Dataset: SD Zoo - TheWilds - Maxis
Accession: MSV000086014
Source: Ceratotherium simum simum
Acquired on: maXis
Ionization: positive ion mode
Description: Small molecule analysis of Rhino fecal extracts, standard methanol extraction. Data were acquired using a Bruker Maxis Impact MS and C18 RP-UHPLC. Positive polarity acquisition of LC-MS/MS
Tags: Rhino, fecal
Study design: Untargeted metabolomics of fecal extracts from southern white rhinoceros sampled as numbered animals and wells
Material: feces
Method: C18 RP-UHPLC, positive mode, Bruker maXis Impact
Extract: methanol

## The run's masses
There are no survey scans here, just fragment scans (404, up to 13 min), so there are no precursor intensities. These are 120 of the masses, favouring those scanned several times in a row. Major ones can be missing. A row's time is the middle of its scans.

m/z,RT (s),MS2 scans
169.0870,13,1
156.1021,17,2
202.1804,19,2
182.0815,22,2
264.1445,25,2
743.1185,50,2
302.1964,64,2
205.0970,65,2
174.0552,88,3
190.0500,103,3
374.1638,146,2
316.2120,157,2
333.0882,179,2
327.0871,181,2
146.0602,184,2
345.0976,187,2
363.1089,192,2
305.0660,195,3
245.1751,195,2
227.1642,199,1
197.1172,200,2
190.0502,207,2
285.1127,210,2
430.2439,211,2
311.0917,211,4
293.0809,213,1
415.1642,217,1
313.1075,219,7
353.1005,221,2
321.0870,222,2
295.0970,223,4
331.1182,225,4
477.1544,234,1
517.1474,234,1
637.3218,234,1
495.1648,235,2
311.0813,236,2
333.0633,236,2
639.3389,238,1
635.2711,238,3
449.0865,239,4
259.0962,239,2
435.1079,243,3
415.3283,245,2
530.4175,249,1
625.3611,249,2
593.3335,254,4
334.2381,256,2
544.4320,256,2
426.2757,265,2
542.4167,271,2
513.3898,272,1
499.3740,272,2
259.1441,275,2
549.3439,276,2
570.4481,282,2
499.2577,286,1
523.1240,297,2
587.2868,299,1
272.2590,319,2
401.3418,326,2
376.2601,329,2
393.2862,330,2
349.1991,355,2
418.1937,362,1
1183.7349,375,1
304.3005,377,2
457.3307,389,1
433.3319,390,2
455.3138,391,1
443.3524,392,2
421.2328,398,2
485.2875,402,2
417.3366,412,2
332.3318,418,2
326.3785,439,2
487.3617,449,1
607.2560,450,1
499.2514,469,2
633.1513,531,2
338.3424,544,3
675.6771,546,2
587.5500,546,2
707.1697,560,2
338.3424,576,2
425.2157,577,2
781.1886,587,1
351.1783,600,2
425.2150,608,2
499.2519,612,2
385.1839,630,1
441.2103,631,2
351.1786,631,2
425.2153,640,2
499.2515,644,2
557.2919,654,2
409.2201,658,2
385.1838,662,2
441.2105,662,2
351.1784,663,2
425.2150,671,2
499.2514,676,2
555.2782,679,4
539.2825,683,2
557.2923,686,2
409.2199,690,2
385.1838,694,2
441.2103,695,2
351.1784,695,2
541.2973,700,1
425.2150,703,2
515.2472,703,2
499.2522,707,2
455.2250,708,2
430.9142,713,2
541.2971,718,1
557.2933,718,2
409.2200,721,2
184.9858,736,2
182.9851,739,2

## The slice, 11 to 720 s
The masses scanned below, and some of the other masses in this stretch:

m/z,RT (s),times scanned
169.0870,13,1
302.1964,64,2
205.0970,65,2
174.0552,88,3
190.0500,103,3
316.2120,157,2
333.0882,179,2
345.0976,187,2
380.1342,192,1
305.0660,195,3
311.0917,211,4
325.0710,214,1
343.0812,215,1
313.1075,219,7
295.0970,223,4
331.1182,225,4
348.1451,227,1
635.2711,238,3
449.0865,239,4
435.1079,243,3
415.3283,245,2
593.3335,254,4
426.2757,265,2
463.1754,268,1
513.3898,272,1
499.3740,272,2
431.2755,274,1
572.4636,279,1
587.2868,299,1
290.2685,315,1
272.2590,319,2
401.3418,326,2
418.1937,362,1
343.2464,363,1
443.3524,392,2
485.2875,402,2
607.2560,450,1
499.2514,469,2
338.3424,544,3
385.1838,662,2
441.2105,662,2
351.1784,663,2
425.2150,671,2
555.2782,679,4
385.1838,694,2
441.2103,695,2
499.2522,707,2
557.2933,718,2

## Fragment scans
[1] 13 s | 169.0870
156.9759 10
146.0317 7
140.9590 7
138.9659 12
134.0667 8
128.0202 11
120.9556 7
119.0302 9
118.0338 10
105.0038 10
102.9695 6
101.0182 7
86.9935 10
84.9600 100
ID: Best ion formula, uncertain: C9H13O3+. This scan alone may not settle the call. Much of the strong signal is not assigned to this ion.

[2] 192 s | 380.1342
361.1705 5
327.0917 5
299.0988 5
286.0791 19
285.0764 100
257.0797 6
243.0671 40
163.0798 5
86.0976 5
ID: Ion formula C18H22NO8+; adduct and structure open.
Peaks:
- 243.0671 C17H9NO+•
- 257.0797 C15H13O4+
- 285.0764 C16H13O5+

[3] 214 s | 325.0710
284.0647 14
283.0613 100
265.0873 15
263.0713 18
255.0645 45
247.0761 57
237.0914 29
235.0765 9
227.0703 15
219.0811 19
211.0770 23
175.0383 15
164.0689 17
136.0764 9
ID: Likely formula C18H12O6 ([M+H]+, ion C18H13O6+).
Peaks:
- 175.0383 C10H7O3+
- 219.0811 C16H11O+
- 227.0703 C14H11O3+ (C4H2O3 lost)
- 235.0765 C16H11O2+ (C2H2O4 lost)
- 237.0914 C16H13O2+ (C2O4 lost)
- 247.0761 C17H11O2+ (CH2O4 lost)
- 255.0645 C15H11O4+ (C3H2O2 lost)
- 263.0713 C17H11O3+ (CH2O3 lost)
- 283.0613 C16H11O5+ (C2H2O lost)

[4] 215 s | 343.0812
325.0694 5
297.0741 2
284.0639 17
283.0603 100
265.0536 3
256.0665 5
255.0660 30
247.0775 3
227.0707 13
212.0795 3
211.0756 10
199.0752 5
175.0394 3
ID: Likely formula C18H14O7 ([M+H]+, ion C18H15O7+).
Peaks:
- 199.0752 C13H11O2+
- 211.0756 C14H11O2+
- 227.0707 C14H11O3+
- 255.0660 C15H11O4+ (C3H4O3 lost)
- 283.0603 C16H11O5+ (C2H4O2 lost)
- 325.0694 C18H13O6+ (H2O lost)

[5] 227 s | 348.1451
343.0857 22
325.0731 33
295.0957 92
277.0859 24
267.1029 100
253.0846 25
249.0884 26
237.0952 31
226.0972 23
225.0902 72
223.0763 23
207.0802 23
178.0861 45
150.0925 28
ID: Ion formula C18H22NO6+; adduct and structure open.
Peaks:
- 150.0925 C9H12NO+
- 178.0861 C10H12NO2+
- 207.0802 C15H11O+
- 223.0763 C15H11O2+
- 225.0902 C15H13O2+
- 267.1029 C17H15O3+
- 277.0859 C18H13O3+
- 295.0957 C18H15O4+ (2 H2O + NH3 lost)

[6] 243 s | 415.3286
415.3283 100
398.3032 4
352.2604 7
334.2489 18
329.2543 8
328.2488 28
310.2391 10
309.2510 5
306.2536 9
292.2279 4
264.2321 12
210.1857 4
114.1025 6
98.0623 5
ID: Level 4: C21H42N4O4 | [M+H]+.
Peaks:
- 114.1025 C5H12N3+
- 210.1857 C13H24NO+
- 264.2321 C17H30NO+
- 292.2279 C18H30NO2+
- 306.2536 C18H32N3O+
- 309.2510 C13H33N4O4+
- 310.2391 C18H32NO3+
- 328.2488 C18H34NO4+ (C3H9N3 lost)
- 334.2489 C19H32N3O2+
- 352.2604 C19H34N3O3+
- 398.3032 C21H40N3O4+ (NH3 lost)
- 415.3283 C21H43N4O4+ (precursor)

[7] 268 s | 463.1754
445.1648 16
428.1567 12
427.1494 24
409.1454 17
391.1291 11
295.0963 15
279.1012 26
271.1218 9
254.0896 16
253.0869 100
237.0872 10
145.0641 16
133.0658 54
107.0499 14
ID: Ion formula C27H27O7+; adduct and structure open.
Peaks:
- 107.0499 C7H7O+
- 133.0658 C9H9O+
- 145.0641 C10H9O+
- 253.0869 C16H13O3+
- 279.1012 C18H15O3+
- 295.0963 C18H15O4+
- 409.1454 C27H21O4+ (3 H2O lost)
- 445.1648 C27H25O6+ (H2O lost)

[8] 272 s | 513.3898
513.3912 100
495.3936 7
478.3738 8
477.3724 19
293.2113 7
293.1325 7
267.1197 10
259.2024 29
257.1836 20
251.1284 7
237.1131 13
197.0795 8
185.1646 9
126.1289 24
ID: Small ions: 126.1289 C8H16N+.

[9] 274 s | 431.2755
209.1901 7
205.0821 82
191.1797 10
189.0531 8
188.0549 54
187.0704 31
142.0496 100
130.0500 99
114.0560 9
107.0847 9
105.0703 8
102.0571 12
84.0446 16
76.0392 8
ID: Likely formula C21H38N2O7 ([M+H]+, ion C21H39N2O7+).
Peaks:
- 76.0392 C2H6NO2+
- 84.0446 C4H6NO+
- 105.0703 C8H9+
- 107.0847 C8H11+
- 114.0560 C5H8NO2+
- 130.0500 C5H8NO3+
- 142.0496 C6H8NO3+
- 187.0704 C7H11N2O4+
- 188.0549 C7H10NO5+
- 191.1797 C14H23+
- 205.0821 C7H13N2O5+
- 209.1901 C14H25O+
Ranked candidates for C21H38N2O7 [M+H]+:
- CCCCCCCCCCCC(O)CC(=O)NC(CCC(=O)NCC(=O)O)C(=O)O (in silico), p=0.14
- other, p=0.86

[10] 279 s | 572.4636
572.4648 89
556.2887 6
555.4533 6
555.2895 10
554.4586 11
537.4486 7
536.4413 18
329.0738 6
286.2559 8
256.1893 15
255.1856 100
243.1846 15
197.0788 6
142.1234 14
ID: Precursor loses 2 H2O to 536.4413. Small ions: 142.1234 C8H16NO+.

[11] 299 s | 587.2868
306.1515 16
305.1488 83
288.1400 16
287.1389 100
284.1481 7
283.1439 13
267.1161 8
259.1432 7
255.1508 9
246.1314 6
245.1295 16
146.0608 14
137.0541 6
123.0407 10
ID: Likely formula C33H38N4O6 ([M+H]+, ion C33H39N4O6+). Class: Tetrapyrroles and derivatives.
Peaks:
- 146.0608 C9H8NO+
- 245.1295 C14H17N2O2+
- 255.1508 C16H19N2O+
- 259.1432 C15H19N2O2+
- 267.1161 C21H15+
- 283.1439 C17H19N2O2+
- 287.1389 C16H19N2O3+
- 305.1488 C16H21N2O4+
Ranked candidates for C33H38N4O6 [M+H]+:
- CC=C1C(=Cc2[nH]c(C=c3[nH]c(=CC4=NC(=O)C(CC)=C4C)c(C)c3CCC(=O)O)c(CCC(=O)O)c2C)N=C(O)C1C, p=0.11
- other, p=0.89

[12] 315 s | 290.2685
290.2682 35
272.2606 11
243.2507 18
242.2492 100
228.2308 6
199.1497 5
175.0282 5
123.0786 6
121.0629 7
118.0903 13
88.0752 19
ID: Best ion formula, uncertain: C16H36NO3+. Another ion of the same compound would help confirm this.
Peaks:
- 88.0752 C4H10NO+
- 242.2492 C15H32NO+ (CH4O2 lost)
- 290.2682 C16H36NO3+ (precursor)

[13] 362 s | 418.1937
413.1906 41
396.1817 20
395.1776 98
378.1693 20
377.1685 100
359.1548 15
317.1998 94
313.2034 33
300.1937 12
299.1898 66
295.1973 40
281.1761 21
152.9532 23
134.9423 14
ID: Unassigned.

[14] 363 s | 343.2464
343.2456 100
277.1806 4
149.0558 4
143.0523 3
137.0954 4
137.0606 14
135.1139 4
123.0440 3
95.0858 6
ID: Small ions: 95.0858 C7H11+. Ranked ion formulas (unconfirmed): C19H35O5+, score 0.21.

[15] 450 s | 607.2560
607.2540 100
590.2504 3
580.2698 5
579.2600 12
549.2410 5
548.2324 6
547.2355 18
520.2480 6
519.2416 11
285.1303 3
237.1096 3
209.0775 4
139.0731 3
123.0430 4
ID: Best ion formula, uncertain: C35H35N4O6+.
Peaks:
- 209.0775 C6H13N2O6+
- 237.1096 C8H17N2O6+
- 519.2416 C32H31N4O3+ (C3H4O3 lost)
- 547.2355 C33H31N4O4+ (C2H4O2 lost)
- 548.2324 C34H32N2O5+•
- 579.2600 C34H35N4O5+ (CO lost)
- 590.2504 C35H34N4O5+•
- 607.2540 C35H35N4O6+ (precursor)

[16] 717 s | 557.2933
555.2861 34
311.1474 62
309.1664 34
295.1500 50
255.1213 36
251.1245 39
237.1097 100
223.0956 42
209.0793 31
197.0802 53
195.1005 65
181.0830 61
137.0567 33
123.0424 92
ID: Ranked ion formulas (unconfirmed): C26H46NaO11+, score 0.13.

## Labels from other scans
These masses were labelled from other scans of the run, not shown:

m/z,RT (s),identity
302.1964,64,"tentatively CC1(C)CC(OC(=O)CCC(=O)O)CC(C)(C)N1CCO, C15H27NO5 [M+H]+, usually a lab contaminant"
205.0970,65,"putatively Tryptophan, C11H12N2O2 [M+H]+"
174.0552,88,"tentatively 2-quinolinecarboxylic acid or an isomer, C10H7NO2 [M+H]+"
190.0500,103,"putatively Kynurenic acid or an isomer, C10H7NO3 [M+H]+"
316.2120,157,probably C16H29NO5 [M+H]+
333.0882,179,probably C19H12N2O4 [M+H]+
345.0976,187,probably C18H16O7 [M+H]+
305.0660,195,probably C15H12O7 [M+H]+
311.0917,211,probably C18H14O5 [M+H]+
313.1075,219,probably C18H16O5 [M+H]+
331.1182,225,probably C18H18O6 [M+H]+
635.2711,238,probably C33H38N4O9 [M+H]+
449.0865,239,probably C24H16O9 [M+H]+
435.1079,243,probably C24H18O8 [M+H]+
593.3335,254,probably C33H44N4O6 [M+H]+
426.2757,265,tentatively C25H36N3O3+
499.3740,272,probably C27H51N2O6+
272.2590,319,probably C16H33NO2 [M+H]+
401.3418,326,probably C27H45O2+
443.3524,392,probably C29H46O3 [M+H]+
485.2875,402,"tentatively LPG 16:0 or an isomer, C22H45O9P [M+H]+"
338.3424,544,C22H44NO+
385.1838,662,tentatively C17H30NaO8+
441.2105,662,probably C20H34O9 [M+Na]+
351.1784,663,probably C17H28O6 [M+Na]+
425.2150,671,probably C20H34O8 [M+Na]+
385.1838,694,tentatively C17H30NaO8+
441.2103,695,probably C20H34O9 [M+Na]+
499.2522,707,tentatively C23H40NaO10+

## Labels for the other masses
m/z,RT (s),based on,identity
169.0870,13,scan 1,tentatively C9H13O3+ (the spectrum may be mixed)
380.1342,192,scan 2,C18H22NO8+
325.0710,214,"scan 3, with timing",probably [M+H-H2O]+ of the molecule that gives 343.0812 (C18H14O7)
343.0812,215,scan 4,probably C18H14O7 [M+H]+
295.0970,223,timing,probably [M+H-2H2O]+ of the molecule that gives 331.1182 (C18H18O6)
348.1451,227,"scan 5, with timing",probably [M+NH4]+ of the molecule that gives 331.1182 (C18H18O6)
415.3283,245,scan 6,probably C21H42N4O4 [M+H]+
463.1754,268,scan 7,C27H27O7+
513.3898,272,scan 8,not assigned
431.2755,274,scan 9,probably C21H38N2O7 [M+H]+
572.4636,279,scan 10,not assigned
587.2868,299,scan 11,probably C33H38N4O6 [M+H]+
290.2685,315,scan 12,tentatively C16H36NO3+
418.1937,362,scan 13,not assigned
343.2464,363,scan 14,not assigned
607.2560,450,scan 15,tentatively C35H35N4O6+
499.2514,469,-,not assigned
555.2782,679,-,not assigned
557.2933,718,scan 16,not assigned

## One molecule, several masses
- At 215 s, 2 masses probably come from one molecule, C18H14O7: 343.0812 [M+H]+ and 325.0710 [M+H-H2O]+.
- At 225 s, 3 masses probably come from one molecule, C18H18O6: 331.1182 [M+H]+, 348.1451 [M+NH4]+ and 295.0970 [M+H-2H2O]+.